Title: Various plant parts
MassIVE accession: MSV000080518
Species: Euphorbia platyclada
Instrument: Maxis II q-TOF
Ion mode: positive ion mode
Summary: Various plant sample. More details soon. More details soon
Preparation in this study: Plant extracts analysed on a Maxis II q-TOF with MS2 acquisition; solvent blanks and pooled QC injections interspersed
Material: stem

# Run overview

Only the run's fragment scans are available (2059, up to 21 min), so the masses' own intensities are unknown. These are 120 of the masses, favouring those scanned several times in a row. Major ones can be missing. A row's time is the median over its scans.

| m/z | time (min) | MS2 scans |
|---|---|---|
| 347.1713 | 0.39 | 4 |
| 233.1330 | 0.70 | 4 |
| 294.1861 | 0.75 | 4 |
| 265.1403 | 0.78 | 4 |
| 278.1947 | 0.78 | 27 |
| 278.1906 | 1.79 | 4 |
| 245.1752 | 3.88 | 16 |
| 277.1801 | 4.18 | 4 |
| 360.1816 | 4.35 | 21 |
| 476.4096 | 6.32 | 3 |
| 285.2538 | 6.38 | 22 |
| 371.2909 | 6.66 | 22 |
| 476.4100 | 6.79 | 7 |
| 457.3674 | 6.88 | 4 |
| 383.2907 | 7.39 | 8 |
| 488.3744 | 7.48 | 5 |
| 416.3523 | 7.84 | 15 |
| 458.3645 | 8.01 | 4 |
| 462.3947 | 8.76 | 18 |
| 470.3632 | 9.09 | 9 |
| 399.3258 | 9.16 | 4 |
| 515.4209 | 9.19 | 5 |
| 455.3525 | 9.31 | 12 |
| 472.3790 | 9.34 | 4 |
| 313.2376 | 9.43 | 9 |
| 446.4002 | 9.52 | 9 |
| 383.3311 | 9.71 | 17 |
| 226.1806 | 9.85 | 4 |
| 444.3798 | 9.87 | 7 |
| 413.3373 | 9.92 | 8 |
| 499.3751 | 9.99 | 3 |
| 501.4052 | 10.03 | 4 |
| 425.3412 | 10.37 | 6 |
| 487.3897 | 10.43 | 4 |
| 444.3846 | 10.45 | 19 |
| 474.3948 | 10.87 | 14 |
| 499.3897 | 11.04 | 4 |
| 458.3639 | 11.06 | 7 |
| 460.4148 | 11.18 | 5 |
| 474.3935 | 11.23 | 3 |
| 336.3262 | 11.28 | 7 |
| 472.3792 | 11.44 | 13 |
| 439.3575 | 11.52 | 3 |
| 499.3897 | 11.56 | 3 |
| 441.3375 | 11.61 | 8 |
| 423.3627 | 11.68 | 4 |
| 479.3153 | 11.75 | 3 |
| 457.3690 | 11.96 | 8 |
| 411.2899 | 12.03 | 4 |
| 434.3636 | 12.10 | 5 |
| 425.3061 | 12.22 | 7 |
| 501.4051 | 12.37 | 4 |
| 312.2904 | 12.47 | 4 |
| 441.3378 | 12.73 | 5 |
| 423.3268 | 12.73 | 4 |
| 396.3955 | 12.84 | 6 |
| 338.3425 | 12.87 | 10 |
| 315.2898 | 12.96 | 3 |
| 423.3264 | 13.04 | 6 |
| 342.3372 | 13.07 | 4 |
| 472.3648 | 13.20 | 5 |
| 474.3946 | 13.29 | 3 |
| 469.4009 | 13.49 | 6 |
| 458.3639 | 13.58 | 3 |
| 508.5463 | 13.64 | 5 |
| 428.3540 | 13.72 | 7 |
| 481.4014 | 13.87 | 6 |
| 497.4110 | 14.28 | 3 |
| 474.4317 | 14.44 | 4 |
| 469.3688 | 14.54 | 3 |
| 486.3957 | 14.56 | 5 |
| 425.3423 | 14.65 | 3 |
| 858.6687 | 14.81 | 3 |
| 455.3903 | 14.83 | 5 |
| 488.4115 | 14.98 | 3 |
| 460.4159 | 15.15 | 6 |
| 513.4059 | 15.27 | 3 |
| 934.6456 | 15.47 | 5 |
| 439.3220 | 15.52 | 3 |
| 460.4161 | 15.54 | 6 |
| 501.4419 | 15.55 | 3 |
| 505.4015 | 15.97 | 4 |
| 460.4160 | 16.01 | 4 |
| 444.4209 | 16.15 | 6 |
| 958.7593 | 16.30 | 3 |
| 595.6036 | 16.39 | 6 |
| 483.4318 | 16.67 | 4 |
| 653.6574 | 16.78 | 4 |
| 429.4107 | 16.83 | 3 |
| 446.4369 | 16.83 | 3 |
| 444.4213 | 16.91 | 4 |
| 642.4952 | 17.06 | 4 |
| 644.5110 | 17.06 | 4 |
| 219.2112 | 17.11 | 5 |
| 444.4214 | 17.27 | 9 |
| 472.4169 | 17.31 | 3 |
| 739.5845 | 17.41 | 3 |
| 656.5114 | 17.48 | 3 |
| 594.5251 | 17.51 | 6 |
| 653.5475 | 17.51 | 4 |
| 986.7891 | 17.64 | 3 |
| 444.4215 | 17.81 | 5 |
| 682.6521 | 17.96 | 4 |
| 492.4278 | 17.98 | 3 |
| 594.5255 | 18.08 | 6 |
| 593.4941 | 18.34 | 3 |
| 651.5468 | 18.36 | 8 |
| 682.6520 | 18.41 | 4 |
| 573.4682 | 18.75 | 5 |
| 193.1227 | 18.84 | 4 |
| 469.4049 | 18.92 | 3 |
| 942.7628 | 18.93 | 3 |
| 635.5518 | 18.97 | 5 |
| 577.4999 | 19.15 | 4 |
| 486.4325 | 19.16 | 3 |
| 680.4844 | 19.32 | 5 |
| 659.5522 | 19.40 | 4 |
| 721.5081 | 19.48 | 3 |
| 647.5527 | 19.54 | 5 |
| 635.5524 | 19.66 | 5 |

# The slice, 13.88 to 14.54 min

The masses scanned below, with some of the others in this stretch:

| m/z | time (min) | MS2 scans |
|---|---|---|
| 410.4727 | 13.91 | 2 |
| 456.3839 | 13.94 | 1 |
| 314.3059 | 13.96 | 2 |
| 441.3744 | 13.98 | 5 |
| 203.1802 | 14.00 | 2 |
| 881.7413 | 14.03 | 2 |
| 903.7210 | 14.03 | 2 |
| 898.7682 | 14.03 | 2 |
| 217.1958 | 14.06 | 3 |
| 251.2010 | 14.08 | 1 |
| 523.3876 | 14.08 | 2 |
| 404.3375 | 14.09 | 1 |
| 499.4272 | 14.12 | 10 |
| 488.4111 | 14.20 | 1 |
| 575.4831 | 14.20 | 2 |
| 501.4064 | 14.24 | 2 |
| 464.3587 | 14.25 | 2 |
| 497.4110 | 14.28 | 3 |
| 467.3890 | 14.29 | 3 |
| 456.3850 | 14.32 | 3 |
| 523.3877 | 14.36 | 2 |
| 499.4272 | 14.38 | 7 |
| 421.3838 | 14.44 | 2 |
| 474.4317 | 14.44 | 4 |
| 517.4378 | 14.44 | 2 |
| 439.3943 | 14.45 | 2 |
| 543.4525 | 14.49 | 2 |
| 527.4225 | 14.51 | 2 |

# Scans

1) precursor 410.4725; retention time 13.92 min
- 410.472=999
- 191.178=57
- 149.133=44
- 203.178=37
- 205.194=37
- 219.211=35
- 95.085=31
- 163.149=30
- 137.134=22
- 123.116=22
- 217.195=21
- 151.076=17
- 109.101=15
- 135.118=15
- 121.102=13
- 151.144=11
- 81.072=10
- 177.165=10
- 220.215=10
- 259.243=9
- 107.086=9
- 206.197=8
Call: Small ions: 107.086 C8H11+. Formula candidates: C28H60N+, score 0.70. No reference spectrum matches.

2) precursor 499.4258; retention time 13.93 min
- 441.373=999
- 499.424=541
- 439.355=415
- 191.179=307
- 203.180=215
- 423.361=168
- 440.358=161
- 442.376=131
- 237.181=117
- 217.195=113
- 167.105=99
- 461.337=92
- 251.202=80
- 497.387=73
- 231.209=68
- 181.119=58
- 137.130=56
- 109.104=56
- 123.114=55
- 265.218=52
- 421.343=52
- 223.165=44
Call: Tentative composition C32H55N2O2+. This ion alone may not settle the call.
Peak formulas, by exact mass:
m/z 167.105 C10H15O2+
m/z 217.195 C16H25+
m/z 251.202 C16H27O2+
m/z 265.218 C17H29O2+
m/z 421.343 C30H45O+
m/z 423.361 C30H47O+ loss of C2H8N2O
m/z 439.355 C30H47O2+ loss of C2H8N2
m/z 441.373 C30H49O2+ loss of C2H6N2
m/z 499.424 C32H55N2O2+ precursor

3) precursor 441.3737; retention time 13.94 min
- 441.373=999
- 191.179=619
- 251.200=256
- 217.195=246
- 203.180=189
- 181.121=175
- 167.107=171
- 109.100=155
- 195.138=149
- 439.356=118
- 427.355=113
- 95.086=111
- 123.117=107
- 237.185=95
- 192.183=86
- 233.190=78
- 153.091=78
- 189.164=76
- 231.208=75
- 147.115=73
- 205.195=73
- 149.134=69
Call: Ion formula C30H49O2+; adduct and structure open.
Peak formulas, by exact mass:
m/z 95.086 C7H11+
m/z 109.100 C8H13+
m/z 147.115 C11H15+
m/z 153.091 C9H13O2+
m/z 167.107 C10H15O2+
m/z 181.121 C11H17O2+
m/z 195.138 C12H19O2+
m/z 205.195 C15H25+
m/z 217.195 C16H25+
m/z 231.208 C17H27+
m/z 233.190 C16H25O+
m/z 237.185 C15H25O2+
m/z 251.200 C16H27O2+
m/z 427.355 C29H47O2+ loss of CH2
m/z 441.373 C30H49O2+ precursor

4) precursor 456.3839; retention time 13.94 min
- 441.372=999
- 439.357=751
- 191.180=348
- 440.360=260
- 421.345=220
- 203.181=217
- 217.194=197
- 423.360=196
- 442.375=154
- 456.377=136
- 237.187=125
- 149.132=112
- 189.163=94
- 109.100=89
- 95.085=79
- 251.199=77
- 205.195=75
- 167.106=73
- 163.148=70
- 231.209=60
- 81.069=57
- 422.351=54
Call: Tentative composition C30H50NO2+.
Peak formulas, by exact mass:
m/z 81.069 C6H9+
m/z 95.085 C7H11+
m/z 109.100 C8H13+
m/z 167.106 C10H15O2+
m/z 205.195 C15H25+
m/z 217.194 C16H25+
m/z 231.209 C17H27+
m/z 237.187 C15H25O2+
m/z 251.199 C16H27O2+
m/z 421.345 C30H45O+ loss of H2O + NH3
m/z 439.357 C30H47O2+ loss of NH3

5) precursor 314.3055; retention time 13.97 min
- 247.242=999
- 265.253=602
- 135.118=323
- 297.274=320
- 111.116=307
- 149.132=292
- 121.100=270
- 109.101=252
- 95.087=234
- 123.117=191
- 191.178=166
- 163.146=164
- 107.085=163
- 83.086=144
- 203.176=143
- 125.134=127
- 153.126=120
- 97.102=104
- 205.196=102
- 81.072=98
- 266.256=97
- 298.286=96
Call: A weak lead: FA 18:1 methyl ester, C19H36O2, [M+NH4]+.
Peak formulas, by exact mass:
m/z 83.086 C6H11+
m/z 95.087 C7H11+
m/z 97.102 C7H13+
m/z 107.085 C8H11+
m/z 109.101 C8H13+
m/z 111.116 C8H15+
m/z 125.134 C9H17+
m/z 153.126 C10H17O+
m/z 247.242 C18H31+
m/z 265.253 C18H33O+

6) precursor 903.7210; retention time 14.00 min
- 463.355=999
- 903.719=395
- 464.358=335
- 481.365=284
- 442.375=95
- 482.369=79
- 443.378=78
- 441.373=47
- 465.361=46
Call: Tentative composition C60H96NaO4+.

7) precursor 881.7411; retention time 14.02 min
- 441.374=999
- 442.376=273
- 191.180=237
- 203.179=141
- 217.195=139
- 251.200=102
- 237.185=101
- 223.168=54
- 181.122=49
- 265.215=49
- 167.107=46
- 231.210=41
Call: Tentative composition C60H97O4+. This ion alone may not settle the call.
Peak formulas, by exact mass:
m/z 167.107 C10H15O2+
m/z 181.122 C11H17O2+
m/z 217.195 C16H25+
m/z 223.168 C14H23O2+
m/z 231.210 C17H27+
m/z 237.185 C15H25O2+
m/z 251.200 C16H27O2+
m/z 265.215 C17H29O2+
m/z 441.374 C30H49O2+

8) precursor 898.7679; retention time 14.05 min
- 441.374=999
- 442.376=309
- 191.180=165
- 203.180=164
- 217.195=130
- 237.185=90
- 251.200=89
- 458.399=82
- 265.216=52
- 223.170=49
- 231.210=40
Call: C60H100NO4+; most likely C30H48O2 as [2M+NH4]+. No structure assigned. This ion alone may not settle the call.
Peak formulas, by exact mass:
m/z 217.195 C16H25+
m/z 223.170 C14H23O2+
m/z 231.210 C17H27+
m/z 237.185 C15H25O2+
m/z 251.200 C16H27O2+
m/z 265.216 C17H29O2+
m/z 441.374 C30H49O2+
m/z 458.399 C30H52NO2+

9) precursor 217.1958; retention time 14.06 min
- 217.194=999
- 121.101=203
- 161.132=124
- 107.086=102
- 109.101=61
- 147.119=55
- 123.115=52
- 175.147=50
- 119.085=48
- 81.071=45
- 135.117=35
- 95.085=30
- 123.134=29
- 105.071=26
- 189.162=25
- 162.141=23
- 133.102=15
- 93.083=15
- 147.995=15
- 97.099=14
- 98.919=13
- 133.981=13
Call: Ion formula C16H25+; adduct and structure open.
Peak formulas, by exact mass:
m/z 81.071 C6H9+
m/z 95.085 C7H11+
m/z 105.071 C8H9+
m/z 107.086 C8H11+
m/z 109.101 C8H13+
m/z 119.085 C9H11+ loss of C7H14
m/z 133.102 C10H13+ loss of C6H12
m/z 161.132 C12H17+ loss of C4H8
m/z 175.147 C13H19+ loss of C3H6
m/z 217.194 C16H25+ precursor

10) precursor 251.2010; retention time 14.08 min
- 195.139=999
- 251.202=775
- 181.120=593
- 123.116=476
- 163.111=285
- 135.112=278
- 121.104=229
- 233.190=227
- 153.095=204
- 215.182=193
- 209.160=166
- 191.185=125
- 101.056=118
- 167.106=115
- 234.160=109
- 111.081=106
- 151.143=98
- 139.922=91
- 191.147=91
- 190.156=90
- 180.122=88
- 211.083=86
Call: Ion formula C16H27O2+; adduct and structure open.
Peak formulas, by exact mass:
m/z 111.081 C7H11O+
m/z 163.111 C11H15O+ loss of C5H12O
m/z 167.106 C10H15O2+ loss of C6H12
m/z 181.120 C11H17O2+ loss of C5H10
m/z 195.139 C12H19O2+ loss of C4H8
m/z 233.190 C16H25O+ loss of H2O
m/z 251.202 C16H27O2+ precursor

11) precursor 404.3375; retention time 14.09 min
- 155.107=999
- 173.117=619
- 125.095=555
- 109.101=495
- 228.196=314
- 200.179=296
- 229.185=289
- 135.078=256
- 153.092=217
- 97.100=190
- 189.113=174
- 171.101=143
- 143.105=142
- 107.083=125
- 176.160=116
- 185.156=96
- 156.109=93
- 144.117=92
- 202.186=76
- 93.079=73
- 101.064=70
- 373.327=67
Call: Tentative composition C22H46NO5+.
Peak formulas, by exact mass:
m/z 97.100 C7H13+
m/z 109.101 C8H13+
m/z 125.095 C8H13O+
m/z 153.092 C9H13O2+
m/z 155.107 C9H15O2+
m/z 171.101 C9H15O3+
m/z 173.117 C9H17O3+
m/z 189.113 C9H17O4+
m/z 228.196 C13H26NO2+

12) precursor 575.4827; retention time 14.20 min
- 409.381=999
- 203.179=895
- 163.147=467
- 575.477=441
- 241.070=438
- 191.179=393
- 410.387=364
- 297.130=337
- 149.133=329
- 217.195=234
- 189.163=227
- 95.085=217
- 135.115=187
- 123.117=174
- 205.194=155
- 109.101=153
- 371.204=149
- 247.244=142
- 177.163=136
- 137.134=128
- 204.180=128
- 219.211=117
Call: C40H63O2+; most likely C40H62O2 as [M+H]+. No structure assigned.
Peak formulas, by exact mass:
m/z 95.085 C7H11+
m/z 109.101 C8H13+
m/z 205.194 C15H25+
m/z 217.195 C16H25+
m/z 219.211 C16H27+
m/z 247.244 C18H31+
m/z 409.381 C30H49+
m/z 575.477 C40H63O2+ precursor

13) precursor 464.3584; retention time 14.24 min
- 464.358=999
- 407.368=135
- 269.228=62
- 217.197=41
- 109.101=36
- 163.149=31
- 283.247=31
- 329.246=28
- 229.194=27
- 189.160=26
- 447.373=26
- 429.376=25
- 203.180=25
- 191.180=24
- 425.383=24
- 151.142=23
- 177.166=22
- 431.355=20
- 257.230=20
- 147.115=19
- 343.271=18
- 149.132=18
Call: No formula scored well. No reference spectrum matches.

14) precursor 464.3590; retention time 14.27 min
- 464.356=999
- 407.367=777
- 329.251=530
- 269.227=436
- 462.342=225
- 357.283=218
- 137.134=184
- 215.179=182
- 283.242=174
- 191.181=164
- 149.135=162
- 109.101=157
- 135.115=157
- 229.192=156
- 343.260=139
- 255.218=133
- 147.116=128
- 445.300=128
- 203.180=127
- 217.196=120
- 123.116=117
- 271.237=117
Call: No formula scored well. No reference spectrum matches.

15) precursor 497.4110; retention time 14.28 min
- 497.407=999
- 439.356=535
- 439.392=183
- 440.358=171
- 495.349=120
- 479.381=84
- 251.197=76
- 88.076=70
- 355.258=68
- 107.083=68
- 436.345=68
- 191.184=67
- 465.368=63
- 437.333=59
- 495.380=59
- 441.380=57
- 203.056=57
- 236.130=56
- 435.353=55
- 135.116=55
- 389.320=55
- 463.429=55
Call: Tentative composition C32H53N2O2+. This ion alone may not settle the call.
Peak formulas, by exact mass:
m/z 88.076 C4H10NO+
m/z 107.083 C3H11N2O2+
m/z 251.197 C16H27O2+
m/z 389.320 C29H41+
m/z 439.356 C30H47O2+ loss of C2H6N2
m/z 439.392 C31H51O+ loss of CH2N2O
m/z 441.380 C29H49N2O+ loss of C3H4O
m/z 497.407 C32H53N2O2+ precursor

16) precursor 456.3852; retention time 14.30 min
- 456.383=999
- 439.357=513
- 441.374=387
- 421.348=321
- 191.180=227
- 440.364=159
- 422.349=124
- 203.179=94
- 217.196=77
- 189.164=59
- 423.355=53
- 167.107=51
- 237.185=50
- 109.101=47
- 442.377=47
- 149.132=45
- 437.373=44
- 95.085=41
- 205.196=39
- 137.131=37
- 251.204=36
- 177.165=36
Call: Tentative composition C30H50NO2+.
Peak formulas, by exact mass:
m/z 95.085 C7H11+
m/z 109.101 C8H13+
m/z 167.107 C10H15O2+
m/z 205.196 C15H25+
m/z 217.196 C16H25+
m/z 237.185 C15H25O2+
m/z 421.348 C30H45O+ loss of H2O + NH3
m/z 439.357 C30H47O2+ loss of NH3
m/z 456.383 C30H50NO2+ precursor

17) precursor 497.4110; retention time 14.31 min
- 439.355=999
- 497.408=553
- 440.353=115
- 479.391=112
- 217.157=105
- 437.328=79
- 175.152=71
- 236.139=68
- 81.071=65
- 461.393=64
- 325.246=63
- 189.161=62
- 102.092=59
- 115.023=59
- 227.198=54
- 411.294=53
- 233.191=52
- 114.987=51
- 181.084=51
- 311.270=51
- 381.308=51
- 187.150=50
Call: Tentative composition C32H53N2O2+. This ion alone may not settle the call.
Peak formulas, by exact mass:
m/z 81.071 C6H9+
m/z 102.092 C5H12NO+
m/z 187.150 C14H19+
m/z 217.157 C15H21O+
m/z 227.198 C14H27O2+
m/z 233.191 C16H25O+
m/z 439.355 C30H47O2+ loss of C2H6N2
m/z 440.353 C29H46NO2+ loss of C3H7N
m/z 461.393 C32H49N2+ loss of 2 H2O
m/z 497.408 C32H53N2O2+ precursor

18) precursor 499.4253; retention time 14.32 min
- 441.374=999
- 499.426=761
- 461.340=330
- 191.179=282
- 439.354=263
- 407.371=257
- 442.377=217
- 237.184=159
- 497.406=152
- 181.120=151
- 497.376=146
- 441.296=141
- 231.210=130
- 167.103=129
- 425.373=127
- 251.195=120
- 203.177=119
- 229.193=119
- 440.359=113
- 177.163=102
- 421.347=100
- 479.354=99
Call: Tentative composition C32H55N2O2+. This ion alone may not settle the call.
Peak formulas, by exact mass:
m/z 181.120 C11H17O2+
m/z 231.210 C17H27+
m/z 237.184 C15H25O2+
m/z 407.371 C30H47+ loss of C2H8N2O2
m/z 421.347 C30H45O+
m/z 425.373 C30H49O+ loss of C2H6N2O
m/z 439.354 C30H47O2+ loss of C2H8N2
m/z 441.374 C30H49O2+ loss of C2H6N2
m/z 499.426 C32H55N2O2+ precursor

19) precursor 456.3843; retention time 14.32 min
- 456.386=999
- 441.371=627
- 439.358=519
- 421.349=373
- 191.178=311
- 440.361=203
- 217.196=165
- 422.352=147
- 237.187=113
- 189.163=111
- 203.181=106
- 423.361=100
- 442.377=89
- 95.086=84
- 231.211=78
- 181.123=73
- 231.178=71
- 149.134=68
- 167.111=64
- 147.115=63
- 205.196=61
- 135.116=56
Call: Tentative composition C30H50NO2+.
Peak formulas, by exact mass:
m/z 95.086 C7H11+
m/z 147.115 C11H15+
m/z 181.123 C11H17O2+
m/z 205.196 C15H25+
m/z 217.196 C16H25+
m/z 231.211 C17H27+
m/z 237.187 C15H25O2+
m/z 421.349 C30H45O+ loss of H2O + NH3
m/z 439.358 C30H47O2+ loss of NH3
m/z 456.386 C30H50NO2+ precursor

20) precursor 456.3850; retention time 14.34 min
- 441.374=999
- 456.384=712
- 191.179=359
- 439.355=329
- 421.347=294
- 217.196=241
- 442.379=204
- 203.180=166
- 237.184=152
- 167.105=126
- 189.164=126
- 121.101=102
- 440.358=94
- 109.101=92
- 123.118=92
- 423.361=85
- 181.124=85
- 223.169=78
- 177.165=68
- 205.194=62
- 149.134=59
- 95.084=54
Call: Tentative composition C30H50NO2+.
Peak formulas, by exact mass:
m/z 95.084 C7H11+
m/z 109.101 C8H13+
m/z 167.105 C10H15O2+
m/z 205.194 C15H25+
m/z 217.196 C16H25+
m/z 223.169 C14H23O2+
m/z 237.184 C15H25O2+
m/z 421.347 C30H45O+ loss of H2O + NH3
m/z 439.355 C30H47O2+ loss of NH3
m/z 456.384 C30H50NO2+ precursor

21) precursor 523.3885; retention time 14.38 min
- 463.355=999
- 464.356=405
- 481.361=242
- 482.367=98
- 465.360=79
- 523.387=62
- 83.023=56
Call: Small ions: 83.023 C3H3N2O+. Formula candidates: C33H51N2O3+, score 0.33. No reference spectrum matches.

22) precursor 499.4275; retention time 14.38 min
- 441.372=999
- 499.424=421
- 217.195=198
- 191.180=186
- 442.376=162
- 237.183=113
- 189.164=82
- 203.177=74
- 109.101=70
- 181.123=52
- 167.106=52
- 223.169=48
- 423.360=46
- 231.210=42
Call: Tentative composition C32H55N2O2+. This ion alone may not settle the call.
Peak formulas, by exact mass:
m/z 109.101 C8H13+
m/z 167.106 C10H15O2+
m/z 181.123 C11H17O2+
m/z 217.195 C16H25+
m/z 223.169 C14H23O2+
m/z 231.210 C17H27+
m/z 237.183 C15H25O2+
m/z 423.360 C30H47O+ loss of C2H8N2O
m/z 441.372 C30H49O2+ loss of C2H6N2
m/z 499.424 C32H55N2O2+ precursor

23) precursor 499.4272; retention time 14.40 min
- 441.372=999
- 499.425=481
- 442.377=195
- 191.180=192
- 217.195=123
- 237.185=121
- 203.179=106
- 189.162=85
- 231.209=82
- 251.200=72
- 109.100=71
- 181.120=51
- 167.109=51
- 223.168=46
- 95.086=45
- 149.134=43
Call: Tentative composition C32H55N2O2+. This ion alone may not settle the call.
Peak formulas, by exact mass:
m/z 95.086 C7H11+
m/z 109.100 C8H13+
m/z 181.120 C11H17O2+
m/z 217.195 C16H25+
m/z 223.168 C14H23O2+
m/z 237.185 C15H25O2+
m/z 251.200 C16H27O2+
m/z 441.372 C30H49O2+ loss of C2H6N2
m/z 499.425 C32H55N2O2+ precursor

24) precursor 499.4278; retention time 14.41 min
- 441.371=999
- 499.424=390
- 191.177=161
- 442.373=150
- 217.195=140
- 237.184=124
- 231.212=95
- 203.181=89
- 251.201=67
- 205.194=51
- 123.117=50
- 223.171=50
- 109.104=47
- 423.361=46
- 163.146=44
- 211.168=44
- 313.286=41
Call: Tentative composition C32H55N2O2+. This ion alone may not settle the call.
Peak formulas, by exact mass:
m/z 205.194 C15H25+
m/z 211.168 C13H23O2+
m/z 217.195 C16H25+
m/z 223.171 C14H23O2+
m/z 231.212 C17H27+
m/z 237.184 C15H25O2+
m/z 251.201 C16H27O2+
m/z 423.361 C30H47O+ loss of C2H8N2O
m/z 441.371 C30H49O2+ loss of C2H6N2
m/z 499.424 C32H55N2O2+ precursor

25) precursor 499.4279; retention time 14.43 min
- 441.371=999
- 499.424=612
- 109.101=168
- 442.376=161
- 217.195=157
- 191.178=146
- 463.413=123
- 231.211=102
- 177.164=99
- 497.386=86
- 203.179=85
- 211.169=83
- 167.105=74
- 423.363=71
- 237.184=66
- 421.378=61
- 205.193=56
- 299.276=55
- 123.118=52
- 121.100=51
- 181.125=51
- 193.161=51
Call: Tentative composition C32H55N2O2+. This ion alone may not settle the call.
Peak formulas, by exact mass:
m/z 109.101 C8H13+
m/z 167.105 C10H15O2+
m/z 211.169 C13H23O2+
m/z 217.195 C16H25+
m/z 231.211 C17H27+
m/z 237.184 C15H25O2+
m/z 299.276 C22H35+
m/z 421.378 C26H49N2O2+ loss of C6H6
m/z 423.363 C30H47O+ loss of C2H8N2O
m/z 441.371 C30H49O2+ loss of C2H6N2
m/z 499.424 C32H55N2O2+ precursor

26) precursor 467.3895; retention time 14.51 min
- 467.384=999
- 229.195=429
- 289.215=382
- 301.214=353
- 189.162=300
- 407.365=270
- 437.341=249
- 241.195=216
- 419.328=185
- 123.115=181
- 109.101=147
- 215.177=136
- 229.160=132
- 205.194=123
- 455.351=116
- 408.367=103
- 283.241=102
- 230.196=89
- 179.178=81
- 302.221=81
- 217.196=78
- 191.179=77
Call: C32H51O2+; most likely C32H52O3 as [M+H-H2O]+. No structure assigned. Likely class: Prenol lipids. A better scan would help confirm this.
Peak formulas, by exact mass:
m/z 109.101 C8H13+
m/z 179.178 C13H23+
m/z 205.194 C15H25+
m/z 215.177 C16H23+
m/z 217.196 C16H25+
m/z 229.160 C16H21O+
m/z 229.195 C17H25+
m/z 241.195 C18H25+
m/z 283.241 C21H31+
m/z 289.215 C19H29O2+
m/z 301.214 C20H29O2+
m/z 407.365 C30H47+ loss of C2H4O2
m/z 419.328 C30H43O+
m/z 437.341 C30H45O2+ loss of C2H6
m/z 467.384 C32H51O2+ precursor

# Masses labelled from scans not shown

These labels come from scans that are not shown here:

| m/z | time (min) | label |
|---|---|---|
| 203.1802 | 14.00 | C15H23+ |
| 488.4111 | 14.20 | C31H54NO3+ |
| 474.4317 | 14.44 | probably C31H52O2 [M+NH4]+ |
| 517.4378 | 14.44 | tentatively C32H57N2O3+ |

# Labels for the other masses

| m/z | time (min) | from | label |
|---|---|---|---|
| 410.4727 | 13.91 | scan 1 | unknown |
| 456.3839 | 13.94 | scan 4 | tentatively C30H50NO2+ |
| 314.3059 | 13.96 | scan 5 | tentatively FA 18:1 methyl ester, C19H36O2 [M+NH4]+ |
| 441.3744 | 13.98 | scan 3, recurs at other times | C30H49O2+ (perhaps background, or a peak's tail) |
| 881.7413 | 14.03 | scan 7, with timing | probably [2M+H]+ of the molecule that gives 898.7682 (C30H48O2) |
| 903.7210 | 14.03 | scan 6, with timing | probably [2M+Na]+ of the molecule that gives 898.7682 (C30H48O2) |
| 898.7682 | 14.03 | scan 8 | probably C30H48O2 [2M+NH4]+ |
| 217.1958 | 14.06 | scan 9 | C16H25+ |
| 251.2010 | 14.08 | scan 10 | C16H27O2+ |
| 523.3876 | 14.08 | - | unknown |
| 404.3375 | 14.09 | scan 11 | tentatively C22H46NO5+ |
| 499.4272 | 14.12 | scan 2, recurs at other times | tentatively C32H55N2O2+ (perhaps background, or a peak's tail) |
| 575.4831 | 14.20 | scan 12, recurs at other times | probably C40H62O2 [M+H]+ (perhaps background, or a peak's tail) |
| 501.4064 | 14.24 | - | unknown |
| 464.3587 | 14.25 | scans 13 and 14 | unknown |
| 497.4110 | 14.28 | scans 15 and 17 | tentatively C32H53N2O2+ |
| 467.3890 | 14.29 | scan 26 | probably C32H52O3 [M+H-H2O]+ |
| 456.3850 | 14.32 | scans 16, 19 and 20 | tentatively C30H50NO2+ |
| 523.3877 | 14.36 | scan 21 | unknown |
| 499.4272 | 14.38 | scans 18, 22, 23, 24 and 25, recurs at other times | tentatively C32H55N2O2+ (perhaps background, or a peak's tail) |
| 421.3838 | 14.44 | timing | probably [M+H-2H2O]+ of the molecule that gives 474.4317 (C31H52O2) |
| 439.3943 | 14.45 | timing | probably [M+H-H2O]+ of the molecule that gives 474.4317 (C31H52O2) |
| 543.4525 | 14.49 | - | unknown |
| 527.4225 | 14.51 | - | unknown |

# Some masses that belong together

- At 14.03 min, 3 masses probably come from one molecule, C30H48O2: 898.7682 [2M+NH4]+, 881.7413 [2M+H]+ and 903.7210 [2M+Na]+.
- At 14.44 min, 3 masses probably come from one molecule, C31H52O2: 474.4317 [M+NH4]+, 439.3943 [M+H-H2O]+ and 421.3838 [M+H-2H2O]+.